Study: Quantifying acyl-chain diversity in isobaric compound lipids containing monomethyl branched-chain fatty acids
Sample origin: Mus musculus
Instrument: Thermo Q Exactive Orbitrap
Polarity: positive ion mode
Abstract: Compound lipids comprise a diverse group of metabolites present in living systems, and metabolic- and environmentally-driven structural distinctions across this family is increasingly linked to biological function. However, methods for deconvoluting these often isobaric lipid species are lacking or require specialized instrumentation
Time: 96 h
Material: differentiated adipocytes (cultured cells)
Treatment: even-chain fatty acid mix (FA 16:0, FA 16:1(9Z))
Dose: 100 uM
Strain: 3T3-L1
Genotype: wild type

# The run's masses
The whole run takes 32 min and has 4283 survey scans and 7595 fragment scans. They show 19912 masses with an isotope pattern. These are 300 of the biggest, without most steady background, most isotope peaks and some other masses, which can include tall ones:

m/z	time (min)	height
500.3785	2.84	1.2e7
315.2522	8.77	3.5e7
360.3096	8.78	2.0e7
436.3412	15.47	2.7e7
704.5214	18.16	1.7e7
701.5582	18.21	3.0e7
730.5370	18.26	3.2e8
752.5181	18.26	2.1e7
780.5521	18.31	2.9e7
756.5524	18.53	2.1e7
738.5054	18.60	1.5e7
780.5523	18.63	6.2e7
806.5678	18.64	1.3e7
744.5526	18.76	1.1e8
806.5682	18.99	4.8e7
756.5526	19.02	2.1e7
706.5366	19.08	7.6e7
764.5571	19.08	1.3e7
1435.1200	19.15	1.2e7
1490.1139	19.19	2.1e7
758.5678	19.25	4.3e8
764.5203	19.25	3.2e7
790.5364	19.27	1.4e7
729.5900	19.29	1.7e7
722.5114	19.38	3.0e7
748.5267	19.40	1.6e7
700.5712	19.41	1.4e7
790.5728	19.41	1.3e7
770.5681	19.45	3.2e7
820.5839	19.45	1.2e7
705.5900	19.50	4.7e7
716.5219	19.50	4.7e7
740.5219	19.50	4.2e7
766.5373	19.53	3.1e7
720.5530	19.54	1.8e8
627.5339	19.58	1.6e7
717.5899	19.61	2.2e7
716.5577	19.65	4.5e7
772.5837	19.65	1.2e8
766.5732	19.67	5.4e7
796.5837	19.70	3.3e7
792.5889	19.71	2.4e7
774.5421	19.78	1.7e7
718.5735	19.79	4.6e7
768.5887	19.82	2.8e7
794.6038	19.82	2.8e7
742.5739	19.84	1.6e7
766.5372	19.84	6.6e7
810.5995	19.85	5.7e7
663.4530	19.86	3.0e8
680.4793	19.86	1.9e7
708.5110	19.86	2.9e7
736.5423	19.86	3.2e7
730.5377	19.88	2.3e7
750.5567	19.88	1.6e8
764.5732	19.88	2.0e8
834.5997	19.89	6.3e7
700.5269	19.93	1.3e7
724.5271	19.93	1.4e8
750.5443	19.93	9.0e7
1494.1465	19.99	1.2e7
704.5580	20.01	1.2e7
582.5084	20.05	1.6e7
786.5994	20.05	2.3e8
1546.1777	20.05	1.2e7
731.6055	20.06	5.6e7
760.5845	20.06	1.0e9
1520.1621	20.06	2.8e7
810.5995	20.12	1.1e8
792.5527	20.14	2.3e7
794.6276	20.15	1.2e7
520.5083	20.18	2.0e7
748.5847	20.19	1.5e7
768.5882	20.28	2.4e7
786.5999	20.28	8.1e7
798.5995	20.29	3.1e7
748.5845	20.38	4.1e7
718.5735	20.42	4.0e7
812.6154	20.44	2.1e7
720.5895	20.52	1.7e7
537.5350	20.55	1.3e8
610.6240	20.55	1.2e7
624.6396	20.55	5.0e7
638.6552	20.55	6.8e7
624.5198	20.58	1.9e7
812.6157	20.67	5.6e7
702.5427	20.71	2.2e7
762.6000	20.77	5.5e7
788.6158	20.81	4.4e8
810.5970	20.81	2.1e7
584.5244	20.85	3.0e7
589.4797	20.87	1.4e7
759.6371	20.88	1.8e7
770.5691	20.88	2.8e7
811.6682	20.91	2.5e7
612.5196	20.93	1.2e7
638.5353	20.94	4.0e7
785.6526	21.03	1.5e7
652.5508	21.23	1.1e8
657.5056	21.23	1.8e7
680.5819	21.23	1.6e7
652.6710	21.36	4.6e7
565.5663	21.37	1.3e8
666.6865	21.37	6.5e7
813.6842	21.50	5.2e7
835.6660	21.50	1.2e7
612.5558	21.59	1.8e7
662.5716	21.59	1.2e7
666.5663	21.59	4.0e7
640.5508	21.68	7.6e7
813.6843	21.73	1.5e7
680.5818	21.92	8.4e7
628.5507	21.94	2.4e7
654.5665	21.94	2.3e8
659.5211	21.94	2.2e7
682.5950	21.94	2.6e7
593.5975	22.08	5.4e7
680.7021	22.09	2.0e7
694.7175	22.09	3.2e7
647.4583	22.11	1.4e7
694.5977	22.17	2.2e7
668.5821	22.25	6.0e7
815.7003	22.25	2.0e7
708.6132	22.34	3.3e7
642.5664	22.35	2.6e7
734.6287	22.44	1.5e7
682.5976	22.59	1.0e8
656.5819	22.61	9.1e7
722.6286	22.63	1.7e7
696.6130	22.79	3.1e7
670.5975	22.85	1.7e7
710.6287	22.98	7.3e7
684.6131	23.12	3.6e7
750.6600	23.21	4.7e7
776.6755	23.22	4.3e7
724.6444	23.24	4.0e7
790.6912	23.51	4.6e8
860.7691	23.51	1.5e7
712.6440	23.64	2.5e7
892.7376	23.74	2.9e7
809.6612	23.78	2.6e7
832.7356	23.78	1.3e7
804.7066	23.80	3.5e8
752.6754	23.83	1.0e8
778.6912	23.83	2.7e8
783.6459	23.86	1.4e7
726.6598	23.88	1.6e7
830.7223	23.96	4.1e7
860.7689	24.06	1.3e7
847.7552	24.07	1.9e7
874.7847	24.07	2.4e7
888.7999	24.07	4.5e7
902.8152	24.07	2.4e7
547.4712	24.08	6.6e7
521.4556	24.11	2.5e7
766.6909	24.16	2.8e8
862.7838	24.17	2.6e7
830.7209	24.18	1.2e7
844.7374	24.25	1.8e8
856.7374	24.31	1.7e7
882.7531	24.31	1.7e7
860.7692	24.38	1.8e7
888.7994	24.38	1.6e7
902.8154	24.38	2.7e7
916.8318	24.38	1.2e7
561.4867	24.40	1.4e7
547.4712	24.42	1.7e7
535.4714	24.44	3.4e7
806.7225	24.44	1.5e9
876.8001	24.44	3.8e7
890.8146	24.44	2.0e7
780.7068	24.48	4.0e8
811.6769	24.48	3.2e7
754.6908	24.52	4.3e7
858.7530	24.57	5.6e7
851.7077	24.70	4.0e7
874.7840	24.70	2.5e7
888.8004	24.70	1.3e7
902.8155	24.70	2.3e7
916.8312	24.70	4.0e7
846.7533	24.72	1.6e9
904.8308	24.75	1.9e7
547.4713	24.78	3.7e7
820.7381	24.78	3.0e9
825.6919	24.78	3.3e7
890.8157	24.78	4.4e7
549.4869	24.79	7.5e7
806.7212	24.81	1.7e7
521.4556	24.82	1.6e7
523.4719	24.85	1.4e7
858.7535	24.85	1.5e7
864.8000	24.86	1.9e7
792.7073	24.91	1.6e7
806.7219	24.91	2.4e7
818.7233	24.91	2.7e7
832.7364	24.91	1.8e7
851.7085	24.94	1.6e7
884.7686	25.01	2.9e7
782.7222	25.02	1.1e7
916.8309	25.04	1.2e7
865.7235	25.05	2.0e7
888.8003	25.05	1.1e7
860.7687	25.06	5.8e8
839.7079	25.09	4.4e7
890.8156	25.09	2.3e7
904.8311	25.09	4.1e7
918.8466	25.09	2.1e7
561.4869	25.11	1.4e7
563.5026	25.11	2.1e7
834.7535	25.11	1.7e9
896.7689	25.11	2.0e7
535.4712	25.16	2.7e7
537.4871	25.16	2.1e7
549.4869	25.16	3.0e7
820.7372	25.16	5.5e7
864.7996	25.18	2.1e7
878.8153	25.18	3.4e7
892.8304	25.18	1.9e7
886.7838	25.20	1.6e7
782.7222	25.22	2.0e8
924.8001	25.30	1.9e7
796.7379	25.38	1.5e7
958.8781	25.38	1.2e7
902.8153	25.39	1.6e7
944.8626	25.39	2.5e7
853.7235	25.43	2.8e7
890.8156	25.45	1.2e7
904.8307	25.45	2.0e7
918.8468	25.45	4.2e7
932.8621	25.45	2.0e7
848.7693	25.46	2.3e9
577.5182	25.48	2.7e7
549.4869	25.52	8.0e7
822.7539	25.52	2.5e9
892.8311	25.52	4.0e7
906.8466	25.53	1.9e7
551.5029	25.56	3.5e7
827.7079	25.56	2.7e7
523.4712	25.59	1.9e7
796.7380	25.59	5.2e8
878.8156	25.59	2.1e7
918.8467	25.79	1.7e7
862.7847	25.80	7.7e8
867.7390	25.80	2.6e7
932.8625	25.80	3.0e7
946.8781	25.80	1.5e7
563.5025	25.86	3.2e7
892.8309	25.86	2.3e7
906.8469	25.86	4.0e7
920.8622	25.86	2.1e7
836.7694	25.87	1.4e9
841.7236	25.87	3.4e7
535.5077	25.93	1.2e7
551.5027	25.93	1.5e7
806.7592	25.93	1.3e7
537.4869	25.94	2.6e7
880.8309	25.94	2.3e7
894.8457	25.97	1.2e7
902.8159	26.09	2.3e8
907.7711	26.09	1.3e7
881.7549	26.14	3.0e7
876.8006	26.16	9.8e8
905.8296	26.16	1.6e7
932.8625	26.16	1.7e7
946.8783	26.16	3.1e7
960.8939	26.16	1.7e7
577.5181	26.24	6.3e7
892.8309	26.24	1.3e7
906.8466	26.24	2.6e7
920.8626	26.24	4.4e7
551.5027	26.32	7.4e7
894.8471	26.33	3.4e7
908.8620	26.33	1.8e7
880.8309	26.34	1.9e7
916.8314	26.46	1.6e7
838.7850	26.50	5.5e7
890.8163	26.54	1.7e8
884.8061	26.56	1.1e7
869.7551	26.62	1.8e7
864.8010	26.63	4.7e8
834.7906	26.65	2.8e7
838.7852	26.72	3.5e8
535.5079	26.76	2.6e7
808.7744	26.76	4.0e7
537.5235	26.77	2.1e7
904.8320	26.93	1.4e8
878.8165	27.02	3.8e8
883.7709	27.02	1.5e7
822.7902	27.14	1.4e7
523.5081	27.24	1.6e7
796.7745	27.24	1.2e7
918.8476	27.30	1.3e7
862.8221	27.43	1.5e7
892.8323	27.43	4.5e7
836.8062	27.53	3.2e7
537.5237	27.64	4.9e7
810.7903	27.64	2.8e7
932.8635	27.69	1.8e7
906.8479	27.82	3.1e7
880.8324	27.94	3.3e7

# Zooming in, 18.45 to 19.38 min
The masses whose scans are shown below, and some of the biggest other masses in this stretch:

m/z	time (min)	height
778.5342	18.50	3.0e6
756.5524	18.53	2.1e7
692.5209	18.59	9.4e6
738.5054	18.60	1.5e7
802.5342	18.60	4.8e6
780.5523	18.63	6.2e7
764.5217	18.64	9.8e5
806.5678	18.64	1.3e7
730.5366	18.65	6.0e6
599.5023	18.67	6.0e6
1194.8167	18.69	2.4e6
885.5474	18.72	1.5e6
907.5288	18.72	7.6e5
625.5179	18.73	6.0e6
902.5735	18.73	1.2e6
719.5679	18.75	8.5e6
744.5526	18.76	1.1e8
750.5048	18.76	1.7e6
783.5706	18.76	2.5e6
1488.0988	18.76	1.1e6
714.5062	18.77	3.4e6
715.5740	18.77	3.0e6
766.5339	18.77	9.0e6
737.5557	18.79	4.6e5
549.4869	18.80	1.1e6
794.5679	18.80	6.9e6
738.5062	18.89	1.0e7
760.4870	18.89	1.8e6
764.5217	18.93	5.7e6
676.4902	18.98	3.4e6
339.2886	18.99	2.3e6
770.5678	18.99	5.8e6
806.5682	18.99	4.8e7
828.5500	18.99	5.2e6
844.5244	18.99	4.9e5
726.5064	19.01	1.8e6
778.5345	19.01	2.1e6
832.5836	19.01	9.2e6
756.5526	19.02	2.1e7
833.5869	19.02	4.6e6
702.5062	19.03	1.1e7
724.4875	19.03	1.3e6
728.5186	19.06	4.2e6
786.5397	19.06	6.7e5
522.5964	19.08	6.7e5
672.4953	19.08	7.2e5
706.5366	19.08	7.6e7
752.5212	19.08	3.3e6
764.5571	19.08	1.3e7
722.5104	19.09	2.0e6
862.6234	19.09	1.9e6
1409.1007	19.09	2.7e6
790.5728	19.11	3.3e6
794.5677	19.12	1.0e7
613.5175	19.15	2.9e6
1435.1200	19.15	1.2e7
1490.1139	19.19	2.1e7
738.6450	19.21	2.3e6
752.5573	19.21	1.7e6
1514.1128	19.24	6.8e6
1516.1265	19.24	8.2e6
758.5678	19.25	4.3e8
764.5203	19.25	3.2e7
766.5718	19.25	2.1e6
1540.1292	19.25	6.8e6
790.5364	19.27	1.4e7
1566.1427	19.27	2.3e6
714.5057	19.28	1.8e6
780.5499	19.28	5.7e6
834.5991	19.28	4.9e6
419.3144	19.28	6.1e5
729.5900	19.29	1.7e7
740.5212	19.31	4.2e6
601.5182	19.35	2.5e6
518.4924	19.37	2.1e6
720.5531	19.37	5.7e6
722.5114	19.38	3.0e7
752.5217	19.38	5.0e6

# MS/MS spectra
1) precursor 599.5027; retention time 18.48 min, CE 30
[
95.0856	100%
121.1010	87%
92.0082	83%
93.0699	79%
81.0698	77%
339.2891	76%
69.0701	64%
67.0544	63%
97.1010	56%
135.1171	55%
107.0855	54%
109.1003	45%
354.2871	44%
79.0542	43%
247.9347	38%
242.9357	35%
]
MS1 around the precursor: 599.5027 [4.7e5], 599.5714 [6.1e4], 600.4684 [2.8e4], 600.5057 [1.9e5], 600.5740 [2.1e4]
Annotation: Tentative composition C39H67O4+.
Peaks:
67.0544: C5H7+
69.0701: C5H9+
79.0542: C6H7+
81.0698: C6H9+
93.0699: C7H9+
95.0856: C7H11+
97.1010: C7H13+
107.0855: C8H11+
109.1003: C8H13+
121.1010: C9H13+
135.1171: C10H15+
339.2891: C21H39O3+

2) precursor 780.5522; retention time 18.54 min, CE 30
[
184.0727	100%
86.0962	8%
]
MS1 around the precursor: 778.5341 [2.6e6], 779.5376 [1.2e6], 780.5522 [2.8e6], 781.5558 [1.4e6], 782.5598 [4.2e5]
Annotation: Fragments are those of a phosphatidylcholine. Mass fits PC 36:5, C44H78NO8P, as [M+H]+.
Peaks:
86.0962: C5H12N+
184.0727: C5H15NO4P+

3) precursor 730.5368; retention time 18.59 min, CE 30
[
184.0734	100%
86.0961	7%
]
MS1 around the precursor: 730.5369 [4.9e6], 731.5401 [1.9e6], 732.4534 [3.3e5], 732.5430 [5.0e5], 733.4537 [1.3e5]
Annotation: Ion formula C40H77NO8P+; adduct and structure open. Class: Glycerophospholipids.
Peaks:
86.0961: C5H12N+
184.0734: C5H15NO4P+

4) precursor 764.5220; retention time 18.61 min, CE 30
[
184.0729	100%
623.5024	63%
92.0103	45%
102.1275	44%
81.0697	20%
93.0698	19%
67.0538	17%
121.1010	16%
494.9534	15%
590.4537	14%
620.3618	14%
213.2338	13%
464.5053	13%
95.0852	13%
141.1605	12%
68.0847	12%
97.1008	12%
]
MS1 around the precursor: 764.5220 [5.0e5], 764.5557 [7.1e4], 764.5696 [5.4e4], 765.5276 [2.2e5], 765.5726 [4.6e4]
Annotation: Ion formula C43H75NO8P+; adduct and structure open. Class: Glycerophospholipids.
Peaks:
67.0538: C5H7+
81.0697: C6H9+
93.0698: C7H9+
95.0852: C7H11+
97.1008: C7H13+
102.1275: C6H16N+
121.1010: C9H13+
184.0729: C5H15NO4P+
590.4537: C32H65NO6P+
623.5024: C41H67O4+

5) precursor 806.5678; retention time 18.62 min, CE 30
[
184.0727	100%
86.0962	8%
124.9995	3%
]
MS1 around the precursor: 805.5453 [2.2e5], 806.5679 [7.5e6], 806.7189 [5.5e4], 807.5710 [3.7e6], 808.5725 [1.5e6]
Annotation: [M+H]+ of PC 38:6, C46H80NO8P.
Peaks:
86.0962: C5H12N+
184.0727: C5H15NO4P+

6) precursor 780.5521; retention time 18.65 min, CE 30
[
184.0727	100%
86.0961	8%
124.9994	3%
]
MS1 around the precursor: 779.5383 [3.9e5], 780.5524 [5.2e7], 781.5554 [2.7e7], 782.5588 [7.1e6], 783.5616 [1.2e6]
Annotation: Ion C44H79NO8P+, likely [M+H]+ of C44H78NO8P; structure open. Class: Glycerophospholipids.
Peaks:
86.0961: C5H12N+
184.0727: C5H15NO4P+

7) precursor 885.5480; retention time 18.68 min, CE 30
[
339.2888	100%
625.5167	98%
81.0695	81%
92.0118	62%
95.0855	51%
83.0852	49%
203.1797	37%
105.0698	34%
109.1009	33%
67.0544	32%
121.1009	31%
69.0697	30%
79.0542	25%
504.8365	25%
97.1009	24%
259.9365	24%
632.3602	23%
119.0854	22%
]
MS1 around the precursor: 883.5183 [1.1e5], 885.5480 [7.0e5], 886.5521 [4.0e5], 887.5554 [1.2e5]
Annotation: Ion C47H82O13P+, likely [M+H]+ of C47H81O13P; structure open. Class: Glycerophospholipids.
Peaks:
67.0544: C5H7+
69.0697: C5H9+
79.0542: C6H7+
81.0695: C6H9+
83.0852: C6H11+
95.0855: C7H11+
97.1009: C7H13+
105.0698: C8H9+
109.1009: C8H13+
119.0854: C9H11+
121.1009: C9H13+
203.1797: C15H23+
339.2888: C21H39O3+

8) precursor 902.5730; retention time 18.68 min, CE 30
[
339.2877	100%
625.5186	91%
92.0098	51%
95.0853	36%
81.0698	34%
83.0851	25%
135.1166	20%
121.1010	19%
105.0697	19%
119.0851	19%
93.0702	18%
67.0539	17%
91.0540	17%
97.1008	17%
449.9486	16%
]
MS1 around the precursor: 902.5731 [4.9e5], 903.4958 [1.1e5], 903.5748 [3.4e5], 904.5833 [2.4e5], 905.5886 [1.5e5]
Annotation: Elutes with scan 7, and the two masses fit one molecule, C47H81O13P, as [M+H]+ there and [M+NH4]+ here. phosphatidylinositol; PI 38:5; C47H81O13P; [M+NH4]+.
Peaks:
67.0539: C5H7+
81.0698: C6H9+
83.0851: C6H11+
91.0540: C7H7+
93.0702: C7H9+
95.0853: C7H11+
97.1008: C7H13+
105.0697: C8H9+
119.0851: C9H11+
121.1010: C9H13+
135.1166: C10H15+
339.2877: C21H39O3+
625.5186: C41H69O4+

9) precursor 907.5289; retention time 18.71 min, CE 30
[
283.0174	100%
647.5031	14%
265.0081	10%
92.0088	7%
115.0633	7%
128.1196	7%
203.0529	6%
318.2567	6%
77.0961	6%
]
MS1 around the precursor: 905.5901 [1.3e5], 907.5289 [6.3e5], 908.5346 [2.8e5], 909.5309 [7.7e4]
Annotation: Appears at about the same time as scan 8, and together they fit one molecule, C47H81O13P, as [M+NH4]+ there and [M+Na]+ here. The ion is then C47H81NaO13P+.
Peaks:
203.0529: C6H12NaO6+
265.0081: C6H11NaO8P+
283.0174: C6H13NaO9P+
647.5031: C43H67O4+

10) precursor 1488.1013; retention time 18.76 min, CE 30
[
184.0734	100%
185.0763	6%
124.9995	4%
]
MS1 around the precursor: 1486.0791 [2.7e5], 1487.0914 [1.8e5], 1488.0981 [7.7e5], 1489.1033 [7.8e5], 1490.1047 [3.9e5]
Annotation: Tentative composition C82H157N2O16P2+.
Peaks:
124.9995: C2H6O4P+
184.0734: C5H15NO4P+

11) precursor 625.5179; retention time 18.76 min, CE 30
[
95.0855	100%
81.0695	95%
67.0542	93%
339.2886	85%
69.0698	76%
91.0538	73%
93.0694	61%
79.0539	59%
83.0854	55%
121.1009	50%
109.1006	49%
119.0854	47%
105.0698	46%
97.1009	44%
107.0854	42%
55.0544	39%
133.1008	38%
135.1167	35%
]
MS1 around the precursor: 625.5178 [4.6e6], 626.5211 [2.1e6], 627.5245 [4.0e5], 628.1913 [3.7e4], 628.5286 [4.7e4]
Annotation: Ion formula C41H69O4+; adduct and structure open. Class: Glycerolipids.
Peaks:
55.0544: C4H7+
67.0542: C5H7+
69.0698: C5H9+
79.0539: C6H7+
81.0695: C6H9+
83.0854: C6H11+
91.0538: C7H7+
93.0694: C7H9+
95.0855: C7H11+
97.1009: C7H13+
105.0698: C8H9+
107.0854: C8H11+
109.1006: C8H13+
119.0854: C9H11+
121.1009: C9H13+
133.1008: C10H13+
135.1167: C10H15+
339.2886: C21H39O3+

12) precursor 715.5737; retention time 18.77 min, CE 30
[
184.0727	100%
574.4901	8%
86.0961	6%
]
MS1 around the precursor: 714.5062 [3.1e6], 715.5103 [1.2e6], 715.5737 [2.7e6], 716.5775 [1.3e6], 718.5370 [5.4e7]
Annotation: Fragments are those of a sphingomyelin. Mass fits SM 35:2;O2, C40H79N2O6P, as [M+H]+.
Peaks:
86.0961: C5H12N+
184.0727: C5H15NO4P+

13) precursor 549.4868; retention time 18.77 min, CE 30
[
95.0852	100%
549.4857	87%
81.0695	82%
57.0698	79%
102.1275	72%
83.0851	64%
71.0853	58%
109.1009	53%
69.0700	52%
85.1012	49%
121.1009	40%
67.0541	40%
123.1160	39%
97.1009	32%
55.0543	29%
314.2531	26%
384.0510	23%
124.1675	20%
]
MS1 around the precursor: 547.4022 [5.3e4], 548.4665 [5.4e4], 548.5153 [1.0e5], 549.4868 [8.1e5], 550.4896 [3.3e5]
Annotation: Ion C35H65O4+, likely [M+H-H2O]+ of C35H66O5; structure open. Class: Glycerolipids.
Peaks:
55.0543: C4H7+
57.0698: C4H9+
67.0541: C5H7+
69.0700: C5H9+
71.0853: C5H11+
81.0695: C6H9+
83.0851: C6H11+
85.1012: C6H13+
95.0852: C7H11+
97.1009: C7H13+
109.1009: C8H13+
121.1009: C9H13+
123.1160: C9H15+
549.4857: C35H65O4+ precursor

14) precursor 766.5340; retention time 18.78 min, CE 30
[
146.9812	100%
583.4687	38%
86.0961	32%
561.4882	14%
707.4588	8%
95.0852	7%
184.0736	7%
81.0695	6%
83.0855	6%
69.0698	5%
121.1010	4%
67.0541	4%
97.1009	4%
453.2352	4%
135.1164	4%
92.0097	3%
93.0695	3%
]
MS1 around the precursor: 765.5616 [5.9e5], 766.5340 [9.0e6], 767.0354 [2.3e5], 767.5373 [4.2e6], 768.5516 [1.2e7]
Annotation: Ion C41H78NNaO8P+, likely [M+Na]+ of C41H78NO8P; structure open. Class: Glycerophospholipids.
Peaks:
67.0541: C5H7+
69.0698: C5H9+
81.0695: C6H9+
83.0855: C6H11+
86.0961: C5H12N+
95.0852: C7H11+
121.1010: C9H13+
146.9812: C2H5NaO4P+
707.4588: C38H69NaO8P+ (loss of C3H9N)

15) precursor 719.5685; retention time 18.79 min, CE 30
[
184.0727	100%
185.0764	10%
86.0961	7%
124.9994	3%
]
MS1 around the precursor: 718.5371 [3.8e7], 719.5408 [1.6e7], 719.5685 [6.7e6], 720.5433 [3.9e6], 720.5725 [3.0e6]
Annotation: Ion C39H80N2O7P+, likely [M+H]+ of C39H79N2O7P; structure open.
Peaks:
86.0961: C5H12N+
184.0727: C5H15NO4P+

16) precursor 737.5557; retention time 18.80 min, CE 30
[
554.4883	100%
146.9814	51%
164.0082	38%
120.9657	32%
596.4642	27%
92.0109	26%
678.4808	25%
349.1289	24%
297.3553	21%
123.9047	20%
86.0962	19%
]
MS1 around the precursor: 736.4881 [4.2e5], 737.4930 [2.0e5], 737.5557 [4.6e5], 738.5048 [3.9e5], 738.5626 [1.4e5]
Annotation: Elutes with scan 12, and together they fit one molecule, C40H79N2O6P, as [M+H]+ there and [M+Na]+ here. The ion is then C40H79N2NaO6P+.
Peaks:
86.0962: C5H12N+
92.0109: C3H3NNaO+
146.9814: C2H5NaO4P+
164.0082: C2H8NNaO4P+
554.4883: C35H65NNaO2+
678.4808: C37H70NNaO6P+ (loss of C3H9N)

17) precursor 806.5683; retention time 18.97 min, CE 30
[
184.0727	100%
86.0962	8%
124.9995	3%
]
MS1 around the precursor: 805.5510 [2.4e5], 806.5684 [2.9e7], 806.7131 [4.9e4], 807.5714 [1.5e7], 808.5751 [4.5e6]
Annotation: [M+H]+ of PC 38:6, C46H80NO8P.
Peaks:
86.0962: C5H12N+
184.0727: C5H15NO4P+

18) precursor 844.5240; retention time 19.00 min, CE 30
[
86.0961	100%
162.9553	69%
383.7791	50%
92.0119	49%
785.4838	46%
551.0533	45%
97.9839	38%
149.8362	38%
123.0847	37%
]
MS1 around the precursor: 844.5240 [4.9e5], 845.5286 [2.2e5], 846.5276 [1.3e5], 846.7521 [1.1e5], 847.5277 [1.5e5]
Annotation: Appears at about the same time as scan 17, and the two masses fit one molecule, C46H80NO8P, as [M+H]+ there and [M+K]+ here. Probably PC 38:6, C46H80NO8P, as [M+K]+. Another ion of the same compound would help confirm this.
Peaks:
86.0961: C5H12N+
162.9553: C2H5KO4P+
785.4838: C44H75KO7P+ (loss of C2H5NO)

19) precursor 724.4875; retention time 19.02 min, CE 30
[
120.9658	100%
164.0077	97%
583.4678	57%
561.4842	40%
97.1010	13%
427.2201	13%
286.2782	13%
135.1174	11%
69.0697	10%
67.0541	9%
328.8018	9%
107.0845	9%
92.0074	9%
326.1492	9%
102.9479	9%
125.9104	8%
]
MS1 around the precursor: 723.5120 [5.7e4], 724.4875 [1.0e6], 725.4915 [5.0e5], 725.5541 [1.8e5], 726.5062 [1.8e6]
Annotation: Ion formula C38H72NNaO8P+; adduct and structure open.
Peaks:
67.0541: C5H7+
69.0697: C5H9+
97.1010: C7H13+
107.0845: C8H11+
135.1174: C10H15+
164.0077: C2H8NNaO4P+
326.1492: C14H26NNaO4P+
427.2201: C20H37NaO6P+
583.4678: C36H64NaO4+

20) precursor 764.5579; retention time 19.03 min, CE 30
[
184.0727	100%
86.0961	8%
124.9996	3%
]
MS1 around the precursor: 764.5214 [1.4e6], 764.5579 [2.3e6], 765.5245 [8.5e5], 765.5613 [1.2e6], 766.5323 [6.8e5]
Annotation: Lipid: PC O-36:6 (C44H78NO7P, [M+H]+). Only the total of carbons and double bonds is known.
Peaks:
86.0961: C5H12N+
184.0727: C5H15NO4P+

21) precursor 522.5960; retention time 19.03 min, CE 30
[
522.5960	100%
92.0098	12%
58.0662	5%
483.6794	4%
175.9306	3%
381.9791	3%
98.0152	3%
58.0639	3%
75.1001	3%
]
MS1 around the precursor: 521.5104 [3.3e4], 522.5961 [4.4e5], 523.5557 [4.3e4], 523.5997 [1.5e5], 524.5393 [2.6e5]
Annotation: Tentative composition C36H76N+.

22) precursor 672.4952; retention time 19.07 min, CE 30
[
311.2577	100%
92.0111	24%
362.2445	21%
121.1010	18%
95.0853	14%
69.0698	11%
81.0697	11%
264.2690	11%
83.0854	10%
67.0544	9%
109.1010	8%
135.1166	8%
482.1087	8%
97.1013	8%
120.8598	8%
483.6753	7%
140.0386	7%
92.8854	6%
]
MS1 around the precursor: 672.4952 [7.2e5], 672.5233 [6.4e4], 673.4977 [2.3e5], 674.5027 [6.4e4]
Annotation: A weak lead: PE O-32:3, C37H70NO7P, [M+H]+.
Peaks:
67.0544: C5H7+
69.0698: C5H9+
81.0697: C6H9+
83.0854: C6H11+
95.0853: C7H11+
97.1013: C7H13+
109.1010: C8H13+
121.1010: C9H13+
135.1166: C10H15+
311.2577: C19H35O3+
362.2445: C18H37NO4P+

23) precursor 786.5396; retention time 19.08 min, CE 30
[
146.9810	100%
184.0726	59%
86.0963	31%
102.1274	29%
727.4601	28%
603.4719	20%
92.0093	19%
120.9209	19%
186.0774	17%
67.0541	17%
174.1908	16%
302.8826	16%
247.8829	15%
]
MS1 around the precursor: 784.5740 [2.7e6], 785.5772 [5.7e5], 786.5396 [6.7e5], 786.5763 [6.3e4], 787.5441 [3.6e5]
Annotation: Comes out with scan 20, and together they fit one molecule, C44H78NO7P, as [M+H]+ there and [M+Na]+ here. The ion is then C44H78NNaO7P+.
Peaks:
67.0541: C5H7+
86.0963: C5H12N+
102.1274: C6H16N+
146.9810: C2H5NaO4P+

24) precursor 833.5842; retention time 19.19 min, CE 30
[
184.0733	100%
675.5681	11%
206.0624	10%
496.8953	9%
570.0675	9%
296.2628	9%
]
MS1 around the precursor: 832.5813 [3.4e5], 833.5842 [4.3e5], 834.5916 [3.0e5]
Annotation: Tentative composition C48H83NO8P+. What was isolated is the M+1 isotope of that ion.

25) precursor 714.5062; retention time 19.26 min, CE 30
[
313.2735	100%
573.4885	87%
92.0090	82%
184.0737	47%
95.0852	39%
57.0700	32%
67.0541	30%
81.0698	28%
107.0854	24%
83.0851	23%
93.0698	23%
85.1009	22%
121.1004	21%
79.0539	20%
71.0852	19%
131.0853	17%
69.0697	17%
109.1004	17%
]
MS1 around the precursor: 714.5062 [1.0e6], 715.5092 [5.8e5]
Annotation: Ion formula C39H73NO8P+; adduct and structure open. Class: Glycerophospholipids.
Peaks:
57.0700: C4H9+
67.0541: C5H7+
69.0697: C5H9+
71.0852: C5H11+
79.0539: C6H7+
81.0698: C6H9+
83.0851: C6H11+
85.1009: C6H13+
93.0698: C7H9+
95.0852: C7H11+
107.0854: C8H11+
109.1004: C8H13+
121.1004: C9H13+
131.0853: C10H11+
184.0737: C5H15NO4P+
313.2735: C19H37O3+

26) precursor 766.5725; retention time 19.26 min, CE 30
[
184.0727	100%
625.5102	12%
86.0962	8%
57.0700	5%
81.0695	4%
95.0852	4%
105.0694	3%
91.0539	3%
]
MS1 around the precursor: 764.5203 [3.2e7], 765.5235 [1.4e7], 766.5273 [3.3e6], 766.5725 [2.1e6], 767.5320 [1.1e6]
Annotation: Ion formula C44H81NO7P+; adduct and structure open. Class: Glycerophospholipids.
Peaks:
57.0700: C4H9+
86.0962: C5H12N+
184.0727: C5H15NO4P+

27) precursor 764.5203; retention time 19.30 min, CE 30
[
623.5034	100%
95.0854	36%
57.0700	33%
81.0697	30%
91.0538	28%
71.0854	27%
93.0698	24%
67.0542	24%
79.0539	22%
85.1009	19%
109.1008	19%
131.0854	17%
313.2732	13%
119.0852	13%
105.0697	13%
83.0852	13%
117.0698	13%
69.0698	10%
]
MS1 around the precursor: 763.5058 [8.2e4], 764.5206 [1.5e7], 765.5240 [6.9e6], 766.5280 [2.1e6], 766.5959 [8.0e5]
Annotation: Ion formula C43H75NO8P+; adduct and structure open.
Peaks:
57.0700: C4H9+
67.0542: C5H7+
69.0698: C5H9+
71.0854: C5H11+
79.0539: C6H7+
81.0697: C6H9+
83.0852: C6H11+
85.1009: C6H13+
91.0538: C7H7+
93.0698: C7H9+
95.0854: C7H11+
105.0697: C8H9+
109.1008: C8H13+
117.0698: C9H9+
119.0852: C9H11+
131.0854: C10H11+
313.2732: C19H37O3+
623.5034: C41H67O4+

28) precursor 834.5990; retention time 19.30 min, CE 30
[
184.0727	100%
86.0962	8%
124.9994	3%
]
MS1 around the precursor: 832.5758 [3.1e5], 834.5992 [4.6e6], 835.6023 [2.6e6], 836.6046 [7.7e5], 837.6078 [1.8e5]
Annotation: PC 40:6, C48H84NO8P, [M+H]+; phosphatidylcholine by its class-specific fragments.
Peaks:
86.0962: C5H12N+
184.0727: C5H15NO4P+

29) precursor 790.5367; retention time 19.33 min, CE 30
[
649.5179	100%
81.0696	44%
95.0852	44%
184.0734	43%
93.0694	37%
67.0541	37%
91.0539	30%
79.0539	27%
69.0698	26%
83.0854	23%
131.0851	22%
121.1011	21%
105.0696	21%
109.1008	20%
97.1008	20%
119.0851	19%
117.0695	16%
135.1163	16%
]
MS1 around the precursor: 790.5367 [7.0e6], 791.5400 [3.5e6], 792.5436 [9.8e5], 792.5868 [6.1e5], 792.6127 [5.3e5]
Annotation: Ion formula C45H77NO8P+; adduct and structure open. Class: Glycerophospholipids.
Peaks:
67.0541: C5H7+
69.0698: C5H9+
79.0539: C6H7+
81.0696: C6H9+
83.0854: C6H11+
91.0539: C7H7+
93.0694: C7H9+
95.0852: C7H11+
97.1008: C7H13+
105.0696: C8H9+
109.1008: C8H13+
117.0695: C9H9+
119.0851: C9H11+
121.1011: C9H13+
131.0851: C10H11+
135.1163: C10H15+
184.0734: C5H15NO4P+
649.5179: C43H69O4+

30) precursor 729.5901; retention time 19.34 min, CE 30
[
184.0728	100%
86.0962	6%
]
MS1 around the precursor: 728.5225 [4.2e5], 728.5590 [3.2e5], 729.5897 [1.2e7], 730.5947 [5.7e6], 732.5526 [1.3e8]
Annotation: Fragments are those of a sphingomyelin. Mass fits SM 36:2;O2, C41H81N2O6P, as [M+H]+.
Peaks:
86.0962: C5H12N+
184.0728: C5H15NO4P+

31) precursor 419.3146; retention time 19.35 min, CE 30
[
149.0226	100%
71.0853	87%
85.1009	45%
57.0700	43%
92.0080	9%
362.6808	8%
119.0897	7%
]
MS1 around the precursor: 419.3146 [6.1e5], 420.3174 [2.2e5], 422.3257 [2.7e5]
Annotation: Ion formula C26H43O4+; adduct and structure open.
Peaks:
57.0700: C4H9+
71.0853: C5H11+
85.1009: C6H13+
149.0226: C8H5O3+

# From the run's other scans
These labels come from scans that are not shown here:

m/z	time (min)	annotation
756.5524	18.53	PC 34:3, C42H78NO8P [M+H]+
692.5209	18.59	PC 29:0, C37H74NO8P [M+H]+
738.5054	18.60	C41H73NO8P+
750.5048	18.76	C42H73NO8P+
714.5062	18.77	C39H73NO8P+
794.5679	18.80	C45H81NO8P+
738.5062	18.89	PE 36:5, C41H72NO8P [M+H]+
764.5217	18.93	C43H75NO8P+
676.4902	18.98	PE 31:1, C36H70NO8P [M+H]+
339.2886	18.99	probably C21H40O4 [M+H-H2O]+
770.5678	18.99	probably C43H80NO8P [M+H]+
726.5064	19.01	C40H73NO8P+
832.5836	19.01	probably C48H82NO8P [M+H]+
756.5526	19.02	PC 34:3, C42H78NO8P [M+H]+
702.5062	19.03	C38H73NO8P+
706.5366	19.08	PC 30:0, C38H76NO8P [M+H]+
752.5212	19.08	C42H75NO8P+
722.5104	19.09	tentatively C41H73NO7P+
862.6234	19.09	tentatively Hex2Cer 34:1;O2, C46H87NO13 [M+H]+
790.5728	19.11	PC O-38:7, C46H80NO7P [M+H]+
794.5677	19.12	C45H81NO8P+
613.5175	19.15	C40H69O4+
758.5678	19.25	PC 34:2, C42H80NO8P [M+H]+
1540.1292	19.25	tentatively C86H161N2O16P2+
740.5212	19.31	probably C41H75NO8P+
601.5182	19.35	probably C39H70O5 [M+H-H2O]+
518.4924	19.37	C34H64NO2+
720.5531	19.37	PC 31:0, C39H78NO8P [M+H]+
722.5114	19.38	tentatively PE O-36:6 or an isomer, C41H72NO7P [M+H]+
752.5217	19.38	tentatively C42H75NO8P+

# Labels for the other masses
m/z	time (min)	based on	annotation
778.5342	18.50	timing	probably [M+Na]+ of the molecule that gives 756.5524 (PC 34:3)
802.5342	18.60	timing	probably [M+Na]+ of the molecule that gives 780.5523 (PC 36:5)
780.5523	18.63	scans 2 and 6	PC 36:5, C44H78NO8P [M+H]+
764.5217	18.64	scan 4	C43H75NO8P+
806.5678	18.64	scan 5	PC 38:6, C46H80NO8P [M+H]+
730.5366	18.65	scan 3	C40H77NO8P+
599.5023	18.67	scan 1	tentatively C39H67O4+
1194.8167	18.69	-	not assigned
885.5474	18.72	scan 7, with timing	probably [M+H]+ of the molecule that gives 902.5735 (PI 38:5)
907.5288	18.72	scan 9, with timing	probably [M+Na]+ of the molecule that gives 902.5735 (PI 38:5)
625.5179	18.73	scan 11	C41H69O4+
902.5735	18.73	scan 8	PI 38:5, C47H81O13P [M+NH4]+
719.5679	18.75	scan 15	probably C39H79N2O7P [M+H]+
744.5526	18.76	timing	probably [M+H]+ of the molecule that gives 766.5339 (C41H78NO8P)
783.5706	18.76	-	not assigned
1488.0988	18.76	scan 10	tentatively C82H157N2O16P2+
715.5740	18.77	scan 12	SM 35:2;O2, C40H79N2O6P [M+H]+
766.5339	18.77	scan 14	probably C41H78NO8P [M+Na]+
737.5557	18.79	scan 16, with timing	probably [M+Na]+ of the molecule that gives 715.5740 (SM 35:2;O2)
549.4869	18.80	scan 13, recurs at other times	probably C35H66O5 [M+H-H2O]+ (perhaps background, or a peak's tail)
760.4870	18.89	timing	probably [M+Na]+ of the molecule that gives 738.5062 (PE 36:5)
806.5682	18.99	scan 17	PC 38:6, C46H80NO8P [M+H]+
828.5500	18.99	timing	probably [M+Na]+ of the molecule that gives 806.5682 (PC 38:6)
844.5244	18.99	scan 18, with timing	probably [M+K]+ of the molecule that gives 806.5682 (PC 38:6)
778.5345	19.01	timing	probably [M+Na]+ of the molecule that gives 756.5526 (PC 34:3)
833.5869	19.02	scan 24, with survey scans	probably an isotope peak of 832.5836
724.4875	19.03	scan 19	C38H72NNaO8P+
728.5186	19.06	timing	probably [M+Na]+ of the molecule that gives 706.5366 (PC 30:0)
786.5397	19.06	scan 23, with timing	probably [M+Na]+ of the molecule that gives 764.5571 (PC O-36:6)
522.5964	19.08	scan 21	tentatively C36H76N+
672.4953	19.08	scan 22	tentatively PE O-32:3, C37H70NO7P [M+H]+
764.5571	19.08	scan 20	PC O-36:6, C44H78NO7P [M+H]+
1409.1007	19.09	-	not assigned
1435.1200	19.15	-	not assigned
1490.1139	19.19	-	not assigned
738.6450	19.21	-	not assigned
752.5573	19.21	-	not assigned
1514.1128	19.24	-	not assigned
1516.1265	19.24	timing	probably [2M+H]+ of the molecule that gives 758.5678 (PC 34:2)
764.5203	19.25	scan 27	C43H75NO8P+
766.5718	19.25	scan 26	C44H81NO7P+
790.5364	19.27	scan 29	C45H77NO8P+
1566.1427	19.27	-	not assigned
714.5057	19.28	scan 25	C39H73NO8P+
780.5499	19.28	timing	probably [M+Na]+ of the molecule that gives 758.5678 (PC 34:2)
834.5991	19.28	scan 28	PC 40:6, C48H84NO8P [M+H]+
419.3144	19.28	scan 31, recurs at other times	C26H43O4+ (perhaps background, or a peak's tail)
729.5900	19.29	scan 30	SM 36:2;O2, C41H81N2O6P [M+H]+

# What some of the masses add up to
- At 18.53 min, 2 masses probably come from one molecule, PC 34:3 (C42H78NO8P): 756.5524 [M+H]+ and 778.5342 [M+Na]+.
- At 18.63 min, 2 masses probably come from one molecule, PC 36:5 (C44H78NO8P): 780.5523 [M+H]+ and 802.5342 [M+Na]+.
- At 18.73 min, 3 masses probably come from one molecule, PI 38:5 (C47H81O13P): 902.5735 [M+NH4]+, 885.5474 [M+H]+ and 907.5288 [M+Na]+.
- At 18.77 min, 2 masses probably come from one molecule, SM 35:2;O2 (C40H79N2O6P): 715.5740 [M+H]+ and 737.5557 [M+Na]+.
- At 18.77 min, 2 masses probably come from one molecule, C41H78NO8P: 766.5339 [M+Na]+ and 744.5526 [M+H]+.
- At 18.89 min, 2 masses probably come from one molecule, PE 36:5 (C41H72NO8P): 738.5062 [M+H]+ and 760.4870 [M+Na]+.
- At 18.99 min, 3 masses probably come from one molecule, PC 38:6 (C46H80NO8P): 806.5682 [M+H]+, 828.5500 [M+Na]+ and 844.5244 [M+K]+.
- At 19.02 min, 2 masses probably come from one molecule, PC 34:3 (C42H78NO8P): 756.5526 [M+H]+ and 778.5345 [M+Na]+.
- At 19.08 min, 2 masses probably come from one molecule, PC O-36:6 (C44H78NO7P): 764.5571 [M+H]+ and 786.5397 [M+Na]+.
- At 19.08 min, 2 masses probably come from one molecule, PC 30:0 (C38H76NO8P): 706.5366 [M+H]+ and 728.5186 [M+Na]+.
- At 19.25 min, 3 masses probably come from one molecule, PC 34:2 (C42H80NO8P): 758.5678 [M+H]+, 780.5499 [M+Na]+ and 1516.1265 [2M+H]+.